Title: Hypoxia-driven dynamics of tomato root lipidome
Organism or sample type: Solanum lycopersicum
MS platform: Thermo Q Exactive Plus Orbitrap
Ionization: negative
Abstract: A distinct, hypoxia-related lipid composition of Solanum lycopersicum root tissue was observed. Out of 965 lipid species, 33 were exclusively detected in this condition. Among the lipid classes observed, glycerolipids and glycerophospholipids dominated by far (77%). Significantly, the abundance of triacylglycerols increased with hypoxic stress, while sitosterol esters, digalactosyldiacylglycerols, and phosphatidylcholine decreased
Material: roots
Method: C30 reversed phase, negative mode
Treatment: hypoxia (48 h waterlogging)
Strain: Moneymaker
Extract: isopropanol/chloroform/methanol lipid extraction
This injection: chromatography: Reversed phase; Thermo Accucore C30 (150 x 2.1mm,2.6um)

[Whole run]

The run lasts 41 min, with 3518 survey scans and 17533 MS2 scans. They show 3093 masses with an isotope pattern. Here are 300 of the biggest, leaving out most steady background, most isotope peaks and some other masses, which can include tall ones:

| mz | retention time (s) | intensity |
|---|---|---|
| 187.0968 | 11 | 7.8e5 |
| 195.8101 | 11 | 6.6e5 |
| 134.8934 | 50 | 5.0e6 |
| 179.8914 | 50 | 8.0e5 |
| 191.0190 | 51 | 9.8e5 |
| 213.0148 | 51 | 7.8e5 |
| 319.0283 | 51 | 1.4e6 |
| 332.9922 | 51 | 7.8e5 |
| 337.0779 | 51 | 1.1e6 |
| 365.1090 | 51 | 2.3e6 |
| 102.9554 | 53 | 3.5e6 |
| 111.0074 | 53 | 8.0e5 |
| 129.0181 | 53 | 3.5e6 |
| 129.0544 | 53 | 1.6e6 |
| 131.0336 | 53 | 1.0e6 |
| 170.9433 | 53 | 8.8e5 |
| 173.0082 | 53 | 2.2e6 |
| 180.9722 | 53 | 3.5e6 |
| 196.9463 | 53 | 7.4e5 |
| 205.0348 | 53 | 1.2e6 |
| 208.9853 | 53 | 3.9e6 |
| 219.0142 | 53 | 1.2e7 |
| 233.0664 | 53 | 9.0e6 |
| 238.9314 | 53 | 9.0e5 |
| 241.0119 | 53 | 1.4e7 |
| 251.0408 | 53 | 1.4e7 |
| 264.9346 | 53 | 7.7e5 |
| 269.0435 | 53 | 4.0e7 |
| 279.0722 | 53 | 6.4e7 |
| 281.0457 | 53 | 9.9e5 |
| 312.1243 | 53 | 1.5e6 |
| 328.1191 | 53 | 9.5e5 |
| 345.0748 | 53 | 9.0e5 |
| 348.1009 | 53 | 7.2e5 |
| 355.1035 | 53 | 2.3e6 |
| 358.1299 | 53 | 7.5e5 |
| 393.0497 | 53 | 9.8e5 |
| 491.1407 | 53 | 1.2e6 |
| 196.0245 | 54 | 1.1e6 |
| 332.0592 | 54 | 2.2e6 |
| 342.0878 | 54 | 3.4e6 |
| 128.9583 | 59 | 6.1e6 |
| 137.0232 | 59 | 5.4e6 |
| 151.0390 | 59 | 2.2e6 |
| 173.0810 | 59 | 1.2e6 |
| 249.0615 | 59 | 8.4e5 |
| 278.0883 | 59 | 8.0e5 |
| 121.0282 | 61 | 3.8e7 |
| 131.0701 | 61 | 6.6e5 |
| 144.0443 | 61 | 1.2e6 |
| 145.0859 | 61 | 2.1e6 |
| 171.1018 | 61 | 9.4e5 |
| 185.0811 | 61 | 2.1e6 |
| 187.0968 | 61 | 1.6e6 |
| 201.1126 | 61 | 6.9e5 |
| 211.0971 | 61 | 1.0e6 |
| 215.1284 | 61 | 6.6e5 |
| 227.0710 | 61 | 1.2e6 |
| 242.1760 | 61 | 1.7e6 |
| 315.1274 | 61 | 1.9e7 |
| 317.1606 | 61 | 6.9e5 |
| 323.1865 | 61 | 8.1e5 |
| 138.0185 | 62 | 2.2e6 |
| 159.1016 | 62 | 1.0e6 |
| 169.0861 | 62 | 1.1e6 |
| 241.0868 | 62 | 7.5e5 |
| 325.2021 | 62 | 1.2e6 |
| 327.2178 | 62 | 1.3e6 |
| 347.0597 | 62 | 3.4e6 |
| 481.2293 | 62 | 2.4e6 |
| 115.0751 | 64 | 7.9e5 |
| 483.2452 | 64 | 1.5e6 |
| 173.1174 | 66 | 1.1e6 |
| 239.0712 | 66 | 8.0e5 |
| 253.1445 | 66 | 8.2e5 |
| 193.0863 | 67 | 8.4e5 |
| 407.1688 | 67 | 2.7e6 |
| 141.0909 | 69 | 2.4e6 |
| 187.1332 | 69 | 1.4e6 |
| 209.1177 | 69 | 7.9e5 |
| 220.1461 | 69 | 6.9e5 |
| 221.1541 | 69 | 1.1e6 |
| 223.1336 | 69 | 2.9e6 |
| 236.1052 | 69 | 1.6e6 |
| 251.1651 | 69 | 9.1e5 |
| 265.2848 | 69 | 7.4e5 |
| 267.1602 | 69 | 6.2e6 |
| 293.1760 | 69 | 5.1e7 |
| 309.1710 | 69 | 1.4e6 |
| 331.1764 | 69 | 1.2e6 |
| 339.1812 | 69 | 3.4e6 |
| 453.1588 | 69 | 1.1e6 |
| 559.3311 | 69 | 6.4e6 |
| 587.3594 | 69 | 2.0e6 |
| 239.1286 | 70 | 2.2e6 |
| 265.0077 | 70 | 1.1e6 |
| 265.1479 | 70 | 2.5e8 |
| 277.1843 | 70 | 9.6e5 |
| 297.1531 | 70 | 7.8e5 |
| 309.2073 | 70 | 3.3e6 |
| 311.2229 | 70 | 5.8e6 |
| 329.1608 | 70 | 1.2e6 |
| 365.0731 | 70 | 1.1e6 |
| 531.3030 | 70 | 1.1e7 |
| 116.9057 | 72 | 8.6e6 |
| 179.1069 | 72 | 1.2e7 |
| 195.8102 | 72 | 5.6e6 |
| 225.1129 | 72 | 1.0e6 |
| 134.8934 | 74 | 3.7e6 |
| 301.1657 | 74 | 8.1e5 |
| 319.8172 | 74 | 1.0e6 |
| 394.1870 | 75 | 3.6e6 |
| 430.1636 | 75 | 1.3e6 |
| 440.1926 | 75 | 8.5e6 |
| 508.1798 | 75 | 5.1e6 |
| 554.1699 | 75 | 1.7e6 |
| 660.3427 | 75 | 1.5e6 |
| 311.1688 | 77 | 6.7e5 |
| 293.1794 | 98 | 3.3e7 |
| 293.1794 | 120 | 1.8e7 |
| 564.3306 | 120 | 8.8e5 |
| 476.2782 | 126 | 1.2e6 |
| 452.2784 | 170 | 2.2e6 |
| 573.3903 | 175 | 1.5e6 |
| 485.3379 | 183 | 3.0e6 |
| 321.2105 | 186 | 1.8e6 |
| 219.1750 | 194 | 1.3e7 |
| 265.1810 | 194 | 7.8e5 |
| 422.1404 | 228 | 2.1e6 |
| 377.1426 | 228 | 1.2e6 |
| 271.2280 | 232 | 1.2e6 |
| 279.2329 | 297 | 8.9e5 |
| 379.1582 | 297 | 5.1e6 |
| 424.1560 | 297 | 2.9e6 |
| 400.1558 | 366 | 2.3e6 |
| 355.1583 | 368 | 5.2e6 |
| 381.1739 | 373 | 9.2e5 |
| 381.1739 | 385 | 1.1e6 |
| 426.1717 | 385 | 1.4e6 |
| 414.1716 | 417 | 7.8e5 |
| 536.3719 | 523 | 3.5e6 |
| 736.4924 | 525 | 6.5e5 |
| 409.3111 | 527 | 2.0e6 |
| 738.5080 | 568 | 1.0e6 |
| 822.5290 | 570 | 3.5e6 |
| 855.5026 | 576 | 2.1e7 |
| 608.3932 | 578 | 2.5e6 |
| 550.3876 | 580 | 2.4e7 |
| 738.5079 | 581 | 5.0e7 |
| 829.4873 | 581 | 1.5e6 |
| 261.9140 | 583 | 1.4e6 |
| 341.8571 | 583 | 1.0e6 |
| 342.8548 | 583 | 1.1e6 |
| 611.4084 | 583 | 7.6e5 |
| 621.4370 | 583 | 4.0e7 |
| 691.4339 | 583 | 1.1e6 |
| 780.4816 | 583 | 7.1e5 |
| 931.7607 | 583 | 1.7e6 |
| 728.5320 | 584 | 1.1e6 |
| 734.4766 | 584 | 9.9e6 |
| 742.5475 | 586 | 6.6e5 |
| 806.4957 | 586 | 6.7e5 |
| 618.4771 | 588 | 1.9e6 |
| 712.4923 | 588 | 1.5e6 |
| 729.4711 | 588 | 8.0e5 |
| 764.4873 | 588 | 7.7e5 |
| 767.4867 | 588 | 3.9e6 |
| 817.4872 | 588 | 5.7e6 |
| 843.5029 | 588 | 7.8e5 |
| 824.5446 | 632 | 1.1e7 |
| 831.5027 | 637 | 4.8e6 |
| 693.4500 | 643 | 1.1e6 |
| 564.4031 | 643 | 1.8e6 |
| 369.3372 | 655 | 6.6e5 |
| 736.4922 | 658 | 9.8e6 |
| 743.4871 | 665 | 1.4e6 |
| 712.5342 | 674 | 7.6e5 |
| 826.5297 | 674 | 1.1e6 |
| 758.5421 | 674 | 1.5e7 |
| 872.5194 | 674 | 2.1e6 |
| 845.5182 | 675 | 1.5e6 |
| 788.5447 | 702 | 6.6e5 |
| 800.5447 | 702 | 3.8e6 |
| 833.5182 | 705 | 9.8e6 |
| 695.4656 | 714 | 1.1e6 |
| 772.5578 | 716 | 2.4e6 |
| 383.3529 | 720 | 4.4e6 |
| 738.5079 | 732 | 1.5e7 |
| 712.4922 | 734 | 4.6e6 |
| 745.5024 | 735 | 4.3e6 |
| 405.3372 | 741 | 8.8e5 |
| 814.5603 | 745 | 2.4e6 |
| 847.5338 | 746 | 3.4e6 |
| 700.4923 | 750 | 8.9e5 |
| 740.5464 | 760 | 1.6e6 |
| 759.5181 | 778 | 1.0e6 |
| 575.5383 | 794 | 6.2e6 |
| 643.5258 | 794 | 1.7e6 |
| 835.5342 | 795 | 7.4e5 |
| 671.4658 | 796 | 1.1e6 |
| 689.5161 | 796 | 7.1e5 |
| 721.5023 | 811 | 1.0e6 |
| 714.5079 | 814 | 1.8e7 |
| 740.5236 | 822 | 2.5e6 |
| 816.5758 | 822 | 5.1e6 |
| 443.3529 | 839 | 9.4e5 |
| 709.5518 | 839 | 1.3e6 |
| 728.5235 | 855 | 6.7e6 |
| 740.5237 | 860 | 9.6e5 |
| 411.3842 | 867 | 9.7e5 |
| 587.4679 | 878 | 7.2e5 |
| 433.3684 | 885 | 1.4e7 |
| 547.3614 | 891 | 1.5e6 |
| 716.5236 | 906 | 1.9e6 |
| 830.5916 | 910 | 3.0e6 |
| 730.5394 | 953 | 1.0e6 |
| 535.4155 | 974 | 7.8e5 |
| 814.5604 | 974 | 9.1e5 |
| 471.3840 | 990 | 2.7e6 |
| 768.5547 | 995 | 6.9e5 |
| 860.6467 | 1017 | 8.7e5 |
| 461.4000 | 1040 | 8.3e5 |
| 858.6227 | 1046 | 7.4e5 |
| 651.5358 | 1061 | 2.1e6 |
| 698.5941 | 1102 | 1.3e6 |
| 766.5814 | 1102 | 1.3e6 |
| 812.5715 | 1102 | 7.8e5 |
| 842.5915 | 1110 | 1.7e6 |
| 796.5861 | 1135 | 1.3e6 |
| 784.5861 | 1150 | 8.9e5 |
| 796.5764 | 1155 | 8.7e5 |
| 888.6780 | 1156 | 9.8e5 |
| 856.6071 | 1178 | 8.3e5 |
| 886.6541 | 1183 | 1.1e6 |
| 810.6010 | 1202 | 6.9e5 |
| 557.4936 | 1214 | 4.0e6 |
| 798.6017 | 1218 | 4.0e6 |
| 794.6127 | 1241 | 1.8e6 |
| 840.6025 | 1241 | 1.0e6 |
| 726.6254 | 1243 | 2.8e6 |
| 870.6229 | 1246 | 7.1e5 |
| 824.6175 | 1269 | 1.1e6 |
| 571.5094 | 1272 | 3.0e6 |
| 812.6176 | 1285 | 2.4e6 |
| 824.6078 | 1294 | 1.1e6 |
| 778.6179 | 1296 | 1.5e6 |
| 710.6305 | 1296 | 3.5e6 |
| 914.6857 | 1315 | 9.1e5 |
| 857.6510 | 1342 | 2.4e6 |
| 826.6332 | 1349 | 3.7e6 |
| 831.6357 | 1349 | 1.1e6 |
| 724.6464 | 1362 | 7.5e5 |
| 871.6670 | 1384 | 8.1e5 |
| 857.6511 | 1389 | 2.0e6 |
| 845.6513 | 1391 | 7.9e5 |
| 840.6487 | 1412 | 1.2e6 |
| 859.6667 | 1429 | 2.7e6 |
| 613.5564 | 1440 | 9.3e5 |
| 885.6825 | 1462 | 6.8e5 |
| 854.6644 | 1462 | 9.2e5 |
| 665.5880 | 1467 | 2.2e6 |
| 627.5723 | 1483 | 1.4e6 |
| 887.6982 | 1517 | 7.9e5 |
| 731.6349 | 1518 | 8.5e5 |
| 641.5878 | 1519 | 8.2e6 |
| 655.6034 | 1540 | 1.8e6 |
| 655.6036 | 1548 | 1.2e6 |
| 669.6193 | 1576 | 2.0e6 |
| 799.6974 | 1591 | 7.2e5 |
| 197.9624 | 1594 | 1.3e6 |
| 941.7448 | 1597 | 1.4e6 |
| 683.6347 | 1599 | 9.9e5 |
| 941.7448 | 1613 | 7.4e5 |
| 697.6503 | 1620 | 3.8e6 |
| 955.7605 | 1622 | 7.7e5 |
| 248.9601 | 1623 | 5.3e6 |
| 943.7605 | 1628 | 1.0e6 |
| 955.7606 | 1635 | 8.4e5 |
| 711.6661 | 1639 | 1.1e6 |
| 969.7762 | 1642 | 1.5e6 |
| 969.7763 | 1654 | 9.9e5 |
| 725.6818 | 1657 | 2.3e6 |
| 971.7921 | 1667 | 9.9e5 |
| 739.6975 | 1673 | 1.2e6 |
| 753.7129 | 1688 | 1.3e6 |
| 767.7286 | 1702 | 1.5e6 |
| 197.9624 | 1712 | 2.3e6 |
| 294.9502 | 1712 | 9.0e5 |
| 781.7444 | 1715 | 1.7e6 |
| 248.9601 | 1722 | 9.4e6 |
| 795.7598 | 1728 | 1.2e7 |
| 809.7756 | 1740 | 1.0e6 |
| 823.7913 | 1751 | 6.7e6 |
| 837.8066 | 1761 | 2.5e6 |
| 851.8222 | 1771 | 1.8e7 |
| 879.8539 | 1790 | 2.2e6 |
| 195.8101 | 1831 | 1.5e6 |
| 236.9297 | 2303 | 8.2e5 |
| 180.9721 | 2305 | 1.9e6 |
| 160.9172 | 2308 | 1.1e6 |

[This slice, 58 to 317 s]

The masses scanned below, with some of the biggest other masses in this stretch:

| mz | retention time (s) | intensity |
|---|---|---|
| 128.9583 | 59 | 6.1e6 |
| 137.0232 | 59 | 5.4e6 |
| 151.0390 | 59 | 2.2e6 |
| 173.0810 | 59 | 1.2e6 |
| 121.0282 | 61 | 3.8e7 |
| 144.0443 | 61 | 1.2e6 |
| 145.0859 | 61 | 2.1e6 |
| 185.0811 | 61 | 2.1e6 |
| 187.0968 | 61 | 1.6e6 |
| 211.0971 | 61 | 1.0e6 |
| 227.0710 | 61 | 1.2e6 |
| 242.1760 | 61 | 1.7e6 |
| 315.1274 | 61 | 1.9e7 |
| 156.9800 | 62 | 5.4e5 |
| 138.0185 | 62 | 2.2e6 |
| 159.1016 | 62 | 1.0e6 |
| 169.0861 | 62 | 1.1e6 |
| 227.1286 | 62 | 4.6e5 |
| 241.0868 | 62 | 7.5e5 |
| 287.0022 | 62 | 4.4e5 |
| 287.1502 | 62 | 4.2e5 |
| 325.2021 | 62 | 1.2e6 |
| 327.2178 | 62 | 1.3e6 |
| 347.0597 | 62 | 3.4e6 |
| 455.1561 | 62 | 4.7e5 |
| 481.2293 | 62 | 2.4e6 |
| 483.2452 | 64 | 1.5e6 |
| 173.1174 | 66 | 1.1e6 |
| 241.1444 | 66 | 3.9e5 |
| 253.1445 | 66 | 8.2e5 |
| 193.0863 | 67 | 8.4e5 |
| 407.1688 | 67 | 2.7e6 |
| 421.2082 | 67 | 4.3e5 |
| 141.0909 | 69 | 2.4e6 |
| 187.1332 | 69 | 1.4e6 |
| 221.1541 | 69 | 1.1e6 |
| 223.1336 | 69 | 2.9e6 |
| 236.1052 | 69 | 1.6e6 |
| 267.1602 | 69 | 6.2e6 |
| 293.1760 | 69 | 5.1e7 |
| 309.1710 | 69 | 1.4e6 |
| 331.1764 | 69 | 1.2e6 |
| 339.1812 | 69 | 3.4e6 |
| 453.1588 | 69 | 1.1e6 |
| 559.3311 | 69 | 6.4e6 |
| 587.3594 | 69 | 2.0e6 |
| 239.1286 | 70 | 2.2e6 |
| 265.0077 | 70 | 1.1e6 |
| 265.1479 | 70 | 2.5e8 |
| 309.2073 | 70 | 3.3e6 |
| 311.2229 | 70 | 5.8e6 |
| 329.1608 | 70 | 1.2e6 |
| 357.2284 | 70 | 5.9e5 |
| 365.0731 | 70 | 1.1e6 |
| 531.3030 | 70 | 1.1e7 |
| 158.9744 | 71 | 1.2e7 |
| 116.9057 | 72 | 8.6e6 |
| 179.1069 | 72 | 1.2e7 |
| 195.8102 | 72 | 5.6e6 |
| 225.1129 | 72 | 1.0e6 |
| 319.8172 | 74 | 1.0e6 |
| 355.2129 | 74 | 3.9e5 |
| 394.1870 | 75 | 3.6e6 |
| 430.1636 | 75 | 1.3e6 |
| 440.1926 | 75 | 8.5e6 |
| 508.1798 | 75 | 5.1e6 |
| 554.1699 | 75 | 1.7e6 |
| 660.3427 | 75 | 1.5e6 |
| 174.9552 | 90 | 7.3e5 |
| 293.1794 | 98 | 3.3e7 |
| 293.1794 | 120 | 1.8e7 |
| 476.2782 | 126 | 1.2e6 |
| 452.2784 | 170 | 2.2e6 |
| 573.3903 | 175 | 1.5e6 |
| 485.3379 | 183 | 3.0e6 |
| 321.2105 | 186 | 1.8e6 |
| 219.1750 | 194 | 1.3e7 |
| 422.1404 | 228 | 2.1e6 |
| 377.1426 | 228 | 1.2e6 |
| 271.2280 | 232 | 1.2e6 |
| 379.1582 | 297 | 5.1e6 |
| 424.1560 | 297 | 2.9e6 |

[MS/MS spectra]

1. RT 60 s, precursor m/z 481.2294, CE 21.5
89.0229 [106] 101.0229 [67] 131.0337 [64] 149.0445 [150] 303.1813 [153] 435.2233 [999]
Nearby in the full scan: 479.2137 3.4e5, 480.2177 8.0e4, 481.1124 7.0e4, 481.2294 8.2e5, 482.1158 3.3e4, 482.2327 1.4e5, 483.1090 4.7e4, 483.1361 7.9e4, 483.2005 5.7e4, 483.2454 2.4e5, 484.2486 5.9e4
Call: The ion is C21H37O12-.
Peaks: 435.2233 = C20H35O10- (CH2O2 lost) | 303.1813 = C15H27O6- (C6H10O6 lost) | 149.0445 = C5H9O5-

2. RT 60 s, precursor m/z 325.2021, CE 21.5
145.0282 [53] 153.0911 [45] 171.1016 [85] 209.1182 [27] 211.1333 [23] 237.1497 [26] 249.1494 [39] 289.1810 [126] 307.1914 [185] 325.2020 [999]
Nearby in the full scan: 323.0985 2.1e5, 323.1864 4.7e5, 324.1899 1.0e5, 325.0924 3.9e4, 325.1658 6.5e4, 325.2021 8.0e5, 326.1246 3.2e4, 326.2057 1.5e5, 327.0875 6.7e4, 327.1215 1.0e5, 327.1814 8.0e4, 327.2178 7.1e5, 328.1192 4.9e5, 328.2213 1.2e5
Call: Ion C18H29O5-, likely [M-H]- of C18H30O5; structure open.
Peaks: 325.2020 = C18H29O5- precursor | 307.1914 = C18H27O4- (H2O lost) | 289.1810 = C18H25O3- (2 H2O lost) | 249.1494 = C15H21O3- (C3H8O2 lost) | 237.1497 = C14H21O3- (C4H8O2 lost) | 211.1333 = C12H19O3- (C6H10O2 lost) | 209.1182 = C12H17O3- (C6H12O2 lost) | 171.1016 = C9H15O3- (C9H14O2 lost) | 153.0911 = C9H13O2- (C9H16O3 lost)

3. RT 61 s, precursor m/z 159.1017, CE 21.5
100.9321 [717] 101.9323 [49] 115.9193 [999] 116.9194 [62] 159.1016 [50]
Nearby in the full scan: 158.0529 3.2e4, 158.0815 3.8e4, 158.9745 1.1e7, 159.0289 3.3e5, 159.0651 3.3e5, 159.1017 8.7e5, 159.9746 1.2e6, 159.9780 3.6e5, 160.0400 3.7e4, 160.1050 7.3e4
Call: Likely inorganic or metal-containing ion. The spectrum may be mixed.

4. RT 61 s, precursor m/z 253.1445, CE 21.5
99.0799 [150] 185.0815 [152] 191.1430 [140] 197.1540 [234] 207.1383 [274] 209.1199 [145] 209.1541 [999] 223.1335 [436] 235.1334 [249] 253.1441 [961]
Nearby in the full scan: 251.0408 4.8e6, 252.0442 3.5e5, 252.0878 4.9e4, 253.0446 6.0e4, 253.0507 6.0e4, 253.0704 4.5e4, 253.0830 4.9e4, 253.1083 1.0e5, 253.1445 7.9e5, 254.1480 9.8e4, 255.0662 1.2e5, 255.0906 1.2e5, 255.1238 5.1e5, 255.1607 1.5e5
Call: The ion is C14H21O4-.
Peaks: 253.1441 = C14H21O4- precursor | 235.1334 = C14H19O3- (H2O lost) | 223.1335 = C13H19O3- (CH2O lost) | 209.1541 = C13H21O2- (CO2 lost) | 207.1383 = C13H19O2- (CH2O2 lost) | 197.1540 = C12H21O2- (C2O2 lost) | 191.1430 = C13H19O- (CH2O3 lost) | 185.0815 = C9H13O4- (C5H8 lost)

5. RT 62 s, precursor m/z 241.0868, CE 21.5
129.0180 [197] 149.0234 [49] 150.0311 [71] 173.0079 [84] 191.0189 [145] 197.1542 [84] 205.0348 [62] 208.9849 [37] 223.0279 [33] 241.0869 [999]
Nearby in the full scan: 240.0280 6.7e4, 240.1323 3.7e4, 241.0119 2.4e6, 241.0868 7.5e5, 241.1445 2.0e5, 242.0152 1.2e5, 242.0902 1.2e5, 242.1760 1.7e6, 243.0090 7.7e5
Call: Tentative composition C15H13O3-. Possibly formed in the source. The spectrum may be mixed.

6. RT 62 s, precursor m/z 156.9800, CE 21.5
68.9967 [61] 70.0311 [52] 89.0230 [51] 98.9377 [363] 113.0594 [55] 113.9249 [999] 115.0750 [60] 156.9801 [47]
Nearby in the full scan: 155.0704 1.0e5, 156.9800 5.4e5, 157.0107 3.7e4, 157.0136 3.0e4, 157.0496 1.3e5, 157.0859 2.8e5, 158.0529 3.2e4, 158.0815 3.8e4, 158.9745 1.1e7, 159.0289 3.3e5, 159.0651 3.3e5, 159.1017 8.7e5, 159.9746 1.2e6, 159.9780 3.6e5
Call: Likely inorganic or metal-containing ion.

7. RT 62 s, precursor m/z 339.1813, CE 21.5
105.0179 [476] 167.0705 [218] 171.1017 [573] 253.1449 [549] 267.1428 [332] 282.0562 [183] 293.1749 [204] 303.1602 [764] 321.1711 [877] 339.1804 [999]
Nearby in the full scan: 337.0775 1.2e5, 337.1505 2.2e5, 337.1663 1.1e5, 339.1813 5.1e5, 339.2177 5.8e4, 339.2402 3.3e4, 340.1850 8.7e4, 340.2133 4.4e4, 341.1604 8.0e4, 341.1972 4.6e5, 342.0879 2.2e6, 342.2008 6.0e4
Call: The ion is C18H27O6-.
Peaks: 339.1804 = C18H27O6- precursor | 321.1711 = C18H25O5- (H2O lost) | 303.1602 = C18H23O4- (2 H2O lost) | 293.1749 = C17H25O4- (CH2O2 lost) | 253.1449 = C14H21O4- (C4H6O2 lost) | 171.1017 = C9H15O3- (C9H12O3 lost) | 167.0705 = C9H11O3- (C9H16O3 lost)

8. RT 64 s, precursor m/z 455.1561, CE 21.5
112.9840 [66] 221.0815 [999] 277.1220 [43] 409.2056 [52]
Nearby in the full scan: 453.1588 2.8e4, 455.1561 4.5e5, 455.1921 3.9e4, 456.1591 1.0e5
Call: Tentative composition C21H27O11-.
Peaks: 221.0815 = C12H13O4-

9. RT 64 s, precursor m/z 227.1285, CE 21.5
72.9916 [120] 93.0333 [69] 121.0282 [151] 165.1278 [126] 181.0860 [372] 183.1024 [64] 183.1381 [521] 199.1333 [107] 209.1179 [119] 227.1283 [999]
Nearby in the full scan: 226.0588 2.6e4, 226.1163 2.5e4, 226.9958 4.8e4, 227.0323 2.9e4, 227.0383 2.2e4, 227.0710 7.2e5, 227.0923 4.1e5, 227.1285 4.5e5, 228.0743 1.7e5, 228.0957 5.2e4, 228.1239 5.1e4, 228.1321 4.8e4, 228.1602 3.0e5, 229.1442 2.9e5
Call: Ion C12H19O4-, likely [M-H]- of C12H20O4; structure open.
Peaks: 227.1283 = C12H19O4- precursor | 209.1179 = C12H17O3- (H2O lost) | 199.1333 = C11H19O3- (CO lost) | 183.1381 = C11H19O2- (CO2 lost) | 183.1024 = C10H15O3- (C2H4O lost) | 181.0860 = C10H13O3- (C2H6O lost) | 165.1278 = C11H17O- (CH2O3 lost)

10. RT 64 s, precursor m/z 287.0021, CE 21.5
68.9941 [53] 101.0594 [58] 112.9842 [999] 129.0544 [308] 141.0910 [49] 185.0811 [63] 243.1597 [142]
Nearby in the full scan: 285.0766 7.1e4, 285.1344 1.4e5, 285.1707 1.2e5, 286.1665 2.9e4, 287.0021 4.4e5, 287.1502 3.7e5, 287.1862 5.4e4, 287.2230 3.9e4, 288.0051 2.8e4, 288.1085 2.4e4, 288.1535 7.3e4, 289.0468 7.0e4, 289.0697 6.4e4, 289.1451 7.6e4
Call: Likely inorganic or metal-containing ion. A better scan would help confirm this. The spectrum may be mixed.

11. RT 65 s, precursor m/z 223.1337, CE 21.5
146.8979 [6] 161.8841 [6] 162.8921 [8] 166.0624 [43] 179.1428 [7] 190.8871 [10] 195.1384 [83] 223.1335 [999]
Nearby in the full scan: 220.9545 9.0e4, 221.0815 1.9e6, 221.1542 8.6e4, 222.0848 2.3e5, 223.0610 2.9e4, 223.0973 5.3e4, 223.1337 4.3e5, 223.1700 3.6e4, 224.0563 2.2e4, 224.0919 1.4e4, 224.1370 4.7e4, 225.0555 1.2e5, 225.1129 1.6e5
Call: Ion C13H19O3-, likely [M-H]- of C13H20O3; structure open. A better scan would help confirm this.
Peaks: 223.1335 = C13H19O3- precursor | 195.1384 = C12H19O2- (CO lost) | 166.0624 = C9H10O3-•

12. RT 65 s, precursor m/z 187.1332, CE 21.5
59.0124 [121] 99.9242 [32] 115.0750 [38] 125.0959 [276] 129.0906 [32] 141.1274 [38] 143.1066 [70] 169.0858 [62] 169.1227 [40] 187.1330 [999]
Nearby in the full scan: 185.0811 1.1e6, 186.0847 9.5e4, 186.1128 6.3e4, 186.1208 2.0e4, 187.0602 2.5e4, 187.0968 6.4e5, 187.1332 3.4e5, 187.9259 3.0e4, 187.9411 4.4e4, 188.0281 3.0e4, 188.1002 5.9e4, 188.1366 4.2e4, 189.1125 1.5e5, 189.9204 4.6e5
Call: Not annotated. The spectrum may be mixed.

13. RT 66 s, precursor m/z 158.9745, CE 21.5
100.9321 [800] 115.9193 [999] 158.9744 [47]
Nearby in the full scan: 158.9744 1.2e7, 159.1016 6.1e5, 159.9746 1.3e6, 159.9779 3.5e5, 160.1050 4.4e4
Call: Likely inorganic or metal-containing ion.

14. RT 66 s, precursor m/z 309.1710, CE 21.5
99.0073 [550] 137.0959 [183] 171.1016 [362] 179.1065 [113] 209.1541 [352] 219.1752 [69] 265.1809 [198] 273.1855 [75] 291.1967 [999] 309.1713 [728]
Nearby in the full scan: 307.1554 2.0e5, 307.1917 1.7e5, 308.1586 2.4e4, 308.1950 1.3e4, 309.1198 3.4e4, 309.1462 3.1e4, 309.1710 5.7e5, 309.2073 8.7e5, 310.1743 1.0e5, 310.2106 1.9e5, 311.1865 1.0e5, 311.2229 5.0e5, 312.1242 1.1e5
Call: The ion is C17H25O5-. A better scan would help confirm this. The spectrum may be mixed.

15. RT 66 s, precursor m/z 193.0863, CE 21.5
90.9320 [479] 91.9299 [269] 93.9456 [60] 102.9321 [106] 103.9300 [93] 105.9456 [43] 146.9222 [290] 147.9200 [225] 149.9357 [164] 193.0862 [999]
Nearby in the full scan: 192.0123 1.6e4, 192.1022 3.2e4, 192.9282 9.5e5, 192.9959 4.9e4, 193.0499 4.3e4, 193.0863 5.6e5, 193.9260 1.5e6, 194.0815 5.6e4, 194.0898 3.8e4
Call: Likely inorganic or metal-containing ion. The spectrum may be mixed.

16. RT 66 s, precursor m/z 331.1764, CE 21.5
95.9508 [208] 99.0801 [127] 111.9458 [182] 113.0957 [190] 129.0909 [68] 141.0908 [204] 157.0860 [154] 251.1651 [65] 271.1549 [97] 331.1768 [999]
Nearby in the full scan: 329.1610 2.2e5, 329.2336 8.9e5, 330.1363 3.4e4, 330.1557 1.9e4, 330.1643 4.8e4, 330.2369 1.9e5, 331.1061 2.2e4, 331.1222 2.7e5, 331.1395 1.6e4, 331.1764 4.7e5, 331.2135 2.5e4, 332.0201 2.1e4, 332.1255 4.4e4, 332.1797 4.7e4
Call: Tentative composition C16H27O7-. Another ion of the same compound would help confirm this.

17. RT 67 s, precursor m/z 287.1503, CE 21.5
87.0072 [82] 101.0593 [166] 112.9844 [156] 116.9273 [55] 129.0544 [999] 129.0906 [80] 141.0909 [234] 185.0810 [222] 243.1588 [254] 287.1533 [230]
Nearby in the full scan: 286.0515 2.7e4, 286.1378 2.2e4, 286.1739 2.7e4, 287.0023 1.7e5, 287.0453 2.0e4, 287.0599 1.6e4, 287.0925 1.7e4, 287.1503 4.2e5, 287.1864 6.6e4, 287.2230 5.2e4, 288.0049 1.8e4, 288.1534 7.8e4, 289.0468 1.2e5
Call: Tentative composition C14H23O6-. Another ion of the same compound would help confirm this.

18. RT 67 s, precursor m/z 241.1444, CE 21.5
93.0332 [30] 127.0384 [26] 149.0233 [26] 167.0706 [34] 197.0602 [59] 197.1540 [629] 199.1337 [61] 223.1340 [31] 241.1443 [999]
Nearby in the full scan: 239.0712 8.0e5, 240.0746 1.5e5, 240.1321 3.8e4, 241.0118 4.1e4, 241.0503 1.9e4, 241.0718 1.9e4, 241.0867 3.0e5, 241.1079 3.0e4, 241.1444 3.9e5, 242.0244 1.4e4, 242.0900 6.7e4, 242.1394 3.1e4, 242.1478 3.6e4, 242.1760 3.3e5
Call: Tentative composition C13H21O4-. The spectrum may be mixed.
Peaks: 241.1443 = C13H21O4- precursor | 223.1340 = C13H19O3- (H2O lost) | 199.1337 = C11H19O3- (C2H2O lost) | 197.1540 = C12H21O2- (CO2 lost) | 167.0706 = C9H11O3- (C4H10O lost)

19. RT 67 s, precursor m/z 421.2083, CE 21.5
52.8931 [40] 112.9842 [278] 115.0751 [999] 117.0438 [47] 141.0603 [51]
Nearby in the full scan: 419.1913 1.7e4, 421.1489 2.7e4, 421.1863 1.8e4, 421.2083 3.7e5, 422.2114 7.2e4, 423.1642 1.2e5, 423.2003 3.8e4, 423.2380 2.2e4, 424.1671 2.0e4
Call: Tentative composition C19H33O10-. A better scan would help confirm this.

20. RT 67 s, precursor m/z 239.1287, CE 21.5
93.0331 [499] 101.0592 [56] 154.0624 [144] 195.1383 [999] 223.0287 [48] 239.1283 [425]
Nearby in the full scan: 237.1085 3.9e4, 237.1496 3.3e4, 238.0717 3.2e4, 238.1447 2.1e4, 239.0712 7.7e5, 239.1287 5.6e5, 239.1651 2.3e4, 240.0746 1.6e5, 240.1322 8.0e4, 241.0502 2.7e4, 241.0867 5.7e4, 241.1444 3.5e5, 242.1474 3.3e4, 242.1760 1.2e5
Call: Ion C13H19O4-, likely [M-H]- of C13H20O4; structure open. A better scan would help confirm this. The spectrum may be mixed.
Peaks: 239.1283 = C13H19O4- precursor | 195.1383 = C12H19O2- (CO2 lost) | 154.0624 = C8H10O3-•

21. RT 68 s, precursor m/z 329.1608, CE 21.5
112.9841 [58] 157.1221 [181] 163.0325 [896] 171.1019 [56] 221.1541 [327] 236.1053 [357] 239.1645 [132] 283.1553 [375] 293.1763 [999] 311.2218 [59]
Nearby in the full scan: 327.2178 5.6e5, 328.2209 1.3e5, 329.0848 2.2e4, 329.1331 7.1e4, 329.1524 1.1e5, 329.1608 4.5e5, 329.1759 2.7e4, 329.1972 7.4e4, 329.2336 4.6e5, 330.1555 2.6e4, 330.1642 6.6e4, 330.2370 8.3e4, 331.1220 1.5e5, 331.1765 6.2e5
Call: The ion is C16H25O7-. A better scan would help confirm this. The spectrum may be mixed.

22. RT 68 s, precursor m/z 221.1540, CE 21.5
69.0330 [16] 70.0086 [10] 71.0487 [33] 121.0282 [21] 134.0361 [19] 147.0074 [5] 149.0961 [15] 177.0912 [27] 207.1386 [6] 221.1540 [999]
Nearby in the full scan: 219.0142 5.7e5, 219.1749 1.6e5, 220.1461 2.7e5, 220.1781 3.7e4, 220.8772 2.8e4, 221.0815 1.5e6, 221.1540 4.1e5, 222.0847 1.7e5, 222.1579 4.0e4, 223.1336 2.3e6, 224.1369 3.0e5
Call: Tentative composition C14H21O2-. A better scan would help confirm this. The spectrum may be mixed.

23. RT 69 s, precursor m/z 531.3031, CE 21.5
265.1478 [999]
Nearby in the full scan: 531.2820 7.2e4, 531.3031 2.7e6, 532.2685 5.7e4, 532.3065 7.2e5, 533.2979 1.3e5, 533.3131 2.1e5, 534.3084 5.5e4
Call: The ion is C24H51O8S2-. Another ion of the same compound would help confirm this.
Peaks: 265.1478 = C12H25O4S-

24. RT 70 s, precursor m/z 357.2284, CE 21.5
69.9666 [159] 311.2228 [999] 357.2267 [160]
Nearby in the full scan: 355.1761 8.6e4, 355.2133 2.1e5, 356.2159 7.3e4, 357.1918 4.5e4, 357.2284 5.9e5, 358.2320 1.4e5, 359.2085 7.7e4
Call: The ion is C19H33O6-.
Peaks: 357.2267 = C19H33O6- precursor | 311.2228 = C18H31O4- (CH2O2 lost)

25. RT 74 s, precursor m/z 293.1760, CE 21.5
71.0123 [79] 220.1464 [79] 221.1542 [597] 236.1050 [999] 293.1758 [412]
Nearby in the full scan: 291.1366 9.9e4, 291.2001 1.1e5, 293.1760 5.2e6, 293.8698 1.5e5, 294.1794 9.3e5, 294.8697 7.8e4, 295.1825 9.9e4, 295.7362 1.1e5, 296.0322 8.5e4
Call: Appears at about the same time as scan 7, and together they fit one molecule, C17H26O4, as [M+HCOO]- there and [M-H]- here. That would make the ion C17H25O4-.
Peaks: 293.1758 = C17H25O4- precursor | 236.1050 = C13H16O4-• | 221.1542 = C14H21O2- (C3H4O2 lost)

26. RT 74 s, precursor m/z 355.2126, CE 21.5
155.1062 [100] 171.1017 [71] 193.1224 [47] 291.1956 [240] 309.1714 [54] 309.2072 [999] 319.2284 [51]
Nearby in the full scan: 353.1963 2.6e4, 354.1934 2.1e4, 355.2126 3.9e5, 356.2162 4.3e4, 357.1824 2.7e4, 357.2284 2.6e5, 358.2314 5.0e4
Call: The ion is C19H31O6-.
Peaks: 309.2072 = C18H29O4- (CH2O2 lost) | 309.1714 = C17H25O5- (C2H6O lost) | 291.1956 = C18H27O3- (CH2O2 + H2O lost) | 193.1224 = C12H17O2- (C7H14O4 lost) | 171.1017 = C9H15O3- (C10H16O3 lost)

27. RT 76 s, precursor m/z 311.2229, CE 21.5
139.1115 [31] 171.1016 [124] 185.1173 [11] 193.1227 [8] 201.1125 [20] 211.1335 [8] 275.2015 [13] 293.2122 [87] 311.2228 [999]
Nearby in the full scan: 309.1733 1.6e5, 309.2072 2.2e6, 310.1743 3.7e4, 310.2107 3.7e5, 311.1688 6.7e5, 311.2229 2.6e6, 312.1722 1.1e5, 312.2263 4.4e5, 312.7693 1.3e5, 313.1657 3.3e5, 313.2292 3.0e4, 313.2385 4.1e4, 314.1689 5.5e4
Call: The ion is C18H31O4-.
Peaks: 311.2228 = C18H31O4- precursor | 293.2122 = C18H29O3- (H2O lost) | 275.2015 = C18H27O2- (2 H2O lost) | 211.1335 = C12H19O3- (C6H12O lost) | 201.1125 = C10H17O4- (C8H14 lost) | 193.1227 = C12H17O2- (C6H14O2 lost) | 185.1173 = C10H17O3- (C8H14O lost) | 171.1016 = C9H15O3- (C9H16O lost)

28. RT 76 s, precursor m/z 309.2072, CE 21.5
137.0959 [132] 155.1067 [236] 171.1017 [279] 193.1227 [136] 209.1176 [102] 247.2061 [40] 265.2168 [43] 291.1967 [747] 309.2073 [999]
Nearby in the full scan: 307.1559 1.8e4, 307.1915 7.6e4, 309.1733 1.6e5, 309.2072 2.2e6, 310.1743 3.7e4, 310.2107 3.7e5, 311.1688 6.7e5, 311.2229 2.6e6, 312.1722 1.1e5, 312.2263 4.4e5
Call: Ion C18H29O4-, likely [M-H]- of C18H30O4; structure open. Likely class: Fatty Acyls.
Peaks: 309.2073 = C18H29O4- precursor | 291.1967 = C18H27O3- (H2O lost) | 265.2168 = C17H29O2- (CO2 lost) | 247.2061 = C17H27O- (CH2O3 lost) | 209.1176 = C12H17O3- (C6H12O lost) | 193.1227 = C12H17O2- (C6H12O2 lost) | 171.1017 = C9H15O3- (C9H14O lost) | 155.1067 = C9H15O2- (C9H14O2 lost)

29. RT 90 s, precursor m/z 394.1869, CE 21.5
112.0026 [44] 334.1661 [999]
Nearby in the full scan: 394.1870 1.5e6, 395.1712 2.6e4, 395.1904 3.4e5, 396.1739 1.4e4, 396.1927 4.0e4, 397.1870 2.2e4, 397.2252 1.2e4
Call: Tentative composition C20H28NO7-.
Peaks: 334.1661 = C18H24NO5- (C2H4O2 lost)

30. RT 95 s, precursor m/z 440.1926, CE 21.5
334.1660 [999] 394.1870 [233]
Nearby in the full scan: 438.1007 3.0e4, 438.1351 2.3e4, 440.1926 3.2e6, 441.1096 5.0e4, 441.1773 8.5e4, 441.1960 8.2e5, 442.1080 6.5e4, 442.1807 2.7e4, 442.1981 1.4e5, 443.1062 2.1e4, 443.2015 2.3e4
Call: Elutes with scan 29, and the two masses fit one molecule, C20H29NO7, as [M-H]- there and [M+HCOO]- here. The ion is then C21H30NO9-.
Peaks: 394.1870 = C20H28NO7- (CH2O2 lost) | 334.1660 = C18H24NO5- (C3H6O4 lost)

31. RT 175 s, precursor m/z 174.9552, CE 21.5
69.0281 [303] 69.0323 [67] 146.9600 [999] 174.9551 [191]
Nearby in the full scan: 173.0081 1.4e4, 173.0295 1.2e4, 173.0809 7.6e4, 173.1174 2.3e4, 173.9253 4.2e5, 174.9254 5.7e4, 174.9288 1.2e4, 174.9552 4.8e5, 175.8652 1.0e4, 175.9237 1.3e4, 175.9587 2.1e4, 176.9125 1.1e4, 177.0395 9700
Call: Likely inorganic or metal-containing ion.

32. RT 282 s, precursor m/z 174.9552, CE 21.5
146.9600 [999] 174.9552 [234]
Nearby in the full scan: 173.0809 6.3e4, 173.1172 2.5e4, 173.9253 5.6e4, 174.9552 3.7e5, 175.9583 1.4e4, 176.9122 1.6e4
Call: Likely inorganic or metal-containing ion.

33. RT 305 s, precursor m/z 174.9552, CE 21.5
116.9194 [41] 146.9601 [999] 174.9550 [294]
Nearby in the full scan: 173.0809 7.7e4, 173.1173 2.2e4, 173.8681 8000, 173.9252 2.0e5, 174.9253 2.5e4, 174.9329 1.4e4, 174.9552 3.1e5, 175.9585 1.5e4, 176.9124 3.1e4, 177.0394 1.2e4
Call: Likely inorganic or metal-containing ion.

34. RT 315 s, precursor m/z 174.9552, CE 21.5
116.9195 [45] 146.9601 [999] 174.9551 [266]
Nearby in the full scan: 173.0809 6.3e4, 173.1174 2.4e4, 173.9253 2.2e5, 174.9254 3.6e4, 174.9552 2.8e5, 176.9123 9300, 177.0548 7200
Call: Likely inorganic or metal-containing ion.

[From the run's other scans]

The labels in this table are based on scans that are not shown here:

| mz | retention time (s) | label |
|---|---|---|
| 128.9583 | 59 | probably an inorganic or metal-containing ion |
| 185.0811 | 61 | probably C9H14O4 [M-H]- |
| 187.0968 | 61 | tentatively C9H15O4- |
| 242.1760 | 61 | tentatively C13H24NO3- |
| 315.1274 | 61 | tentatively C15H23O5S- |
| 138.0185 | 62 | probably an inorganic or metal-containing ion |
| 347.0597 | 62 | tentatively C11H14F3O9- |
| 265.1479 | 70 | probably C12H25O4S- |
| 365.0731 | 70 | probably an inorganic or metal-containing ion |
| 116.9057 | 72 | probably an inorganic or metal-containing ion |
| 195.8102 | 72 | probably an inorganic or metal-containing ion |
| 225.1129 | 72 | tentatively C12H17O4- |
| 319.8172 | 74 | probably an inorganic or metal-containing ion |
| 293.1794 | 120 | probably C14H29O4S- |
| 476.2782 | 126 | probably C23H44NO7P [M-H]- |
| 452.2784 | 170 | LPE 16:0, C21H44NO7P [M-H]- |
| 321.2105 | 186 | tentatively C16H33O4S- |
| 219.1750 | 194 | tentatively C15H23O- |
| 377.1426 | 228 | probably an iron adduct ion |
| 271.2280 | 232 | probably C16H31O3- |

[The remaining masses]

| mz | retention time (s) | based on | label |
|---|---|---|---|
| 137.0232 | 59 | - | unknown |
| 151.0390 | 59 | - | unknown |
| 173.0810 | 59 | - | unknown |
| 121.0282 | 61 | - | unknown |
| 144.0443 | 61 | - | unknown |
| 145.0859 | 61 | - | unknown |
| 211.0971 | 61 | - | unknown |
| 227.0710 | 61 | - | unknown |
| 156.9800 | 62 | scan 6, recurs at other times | probably an inorganic or metal-containing ion (perhaps background, or a peak's tail) |
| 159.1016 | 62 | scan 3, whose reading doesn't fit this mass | unknown |
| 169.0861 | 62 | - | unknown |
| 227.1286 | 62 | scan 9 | probably C12H20O4 [M-H]- |
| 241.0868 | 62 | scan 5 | tentatively C15H13O3- (the spectrum may be mixed) |
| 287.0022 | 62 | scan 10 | probably an inorganic or metal-containing ion |
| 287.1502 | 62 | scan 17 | tentatively C14H23O6- |
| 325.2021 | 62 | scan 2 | probably C18H30O5 [M-H]- |
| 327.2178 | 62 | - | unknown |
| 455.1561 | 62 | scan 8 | tentatively C21H27O11- |
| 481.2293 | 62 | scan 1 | C21H37O12- |
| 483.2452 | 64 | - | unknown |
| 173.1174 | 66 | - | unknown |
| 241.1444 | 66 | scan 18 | tentatively C13H21O4- (the spectrum may be mixed) |
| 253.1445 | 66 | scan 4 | C14H21O4- |
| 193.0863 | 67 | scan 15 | probably an inorganic or metal-containing ion |
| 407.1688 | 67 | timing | probably [M+CF3COO]- of the molecule that gives 293.1760 (C17H26O4) |
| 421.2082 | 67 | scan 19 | tentatively C19H33O10- |
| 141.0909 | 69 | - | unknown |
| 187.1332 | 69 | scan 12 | unknown |
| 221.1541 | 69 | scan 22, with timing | C14H21O2-, probably an in-source fragment of the molecule that gives 293.1760 (C17H26O4) |
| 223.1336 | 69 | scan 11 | probably C13H20O3 [M-H]- |
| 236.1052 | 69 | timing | probably an in-source fragment of the molecule that gives 293.1760 (C17H26O4) |
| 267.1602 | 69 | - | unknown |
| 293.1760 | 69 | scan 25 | C17H25O4-, which with 339.1812, 407.1688, 587.3594, 221.1541 and 236.1052 fits [M-H]- of C17H26O4 |
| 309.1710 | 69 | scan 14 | probably C17H25O5- (the spectrum may be mixed) |
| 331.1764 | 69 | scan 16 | tentatively C16H27O7- |
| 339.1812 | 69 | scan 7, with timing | probably [M+HCOO]- of the molecule that gives 293.1760 (C17H26O4) |
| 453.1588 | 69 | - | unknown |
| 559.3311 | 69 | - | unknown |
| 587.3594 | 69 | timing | probably [2M-H]- of the molecule that gives 293.1760 (C17H26O4) |
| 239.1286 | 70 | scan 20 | probably C13H20O4 [M-H]- (the spectrum may be mixed) |
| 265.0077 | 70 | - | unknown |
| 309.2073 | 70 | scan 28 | probably C18H30O4 [M-H]- |
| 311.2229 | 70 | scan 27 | C18H31O4- |
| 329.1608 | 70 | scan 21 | probably C16H25O7- (the spectrum may be mixed) |
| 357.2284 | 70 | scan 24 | C19H33O6- |
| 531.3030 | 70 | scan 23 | probably C24H51O8S2- |
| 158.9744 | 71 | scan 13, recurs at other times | probably an inorganic or metal-containing ion (perhaps background, or a peak's tail) |
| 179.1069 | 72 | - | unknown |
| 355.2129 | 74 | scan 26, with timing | probably [M+HCOO]- of the molecule that gives 309.2073 (C18H30O4) |
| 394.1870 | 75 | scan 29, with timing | probably [M-H]- of the molecule that gives 440.1926 (C20H29NO7) |
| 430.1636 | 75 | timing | probably [M+Cl]- of the molecule that gives 440.1926 (C20H29NO7) |
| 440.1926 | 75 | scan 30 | C21H30NO9-, which with 394.1870, 430.1636 and 508.1798 fits [M+HCOO]- of C20H29NO7 |
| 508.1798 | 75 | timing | probably [M+HCOO+HCOONa]- of the molecule that gives 440.1926 (C20H29NO7) |
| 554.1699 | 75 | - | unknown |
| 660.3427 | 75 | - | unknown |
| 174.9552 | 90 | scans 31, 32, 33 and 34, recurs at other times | probably an inorganic or metal-containing ion (perhaps background, or a peak's tail) |
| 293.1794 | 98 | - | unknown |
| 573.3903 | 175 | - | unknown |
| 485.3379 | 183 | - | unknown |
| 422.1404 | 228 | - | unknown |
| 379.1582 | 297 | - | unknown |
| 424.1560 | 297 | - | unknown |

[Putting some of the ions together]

- At 69 s, 6 masses probably come from one molecule, C17H26O4: 293.1760 [M-H]-, 339.1812 [M+HCOO]-, 407.1688 [M+CF3COO]-, 587.3594 [2M-H]-, 221.1541 fragment and 236.1052 fragment.
- At 70 s, 2 masses probably come from one molecule, C18H30O4: 309.2073 [M-H]- and 355.2129 [M+HCOO]-.
- At 75 s, 4 masses probably come from one molecule, C20H29NO7: 440.1926 [M+HCOO]-, 394.1870 [M-H]-, 430.1636 [M+Cl]- and 508.1798 [M+HCOO+HCOONa]-.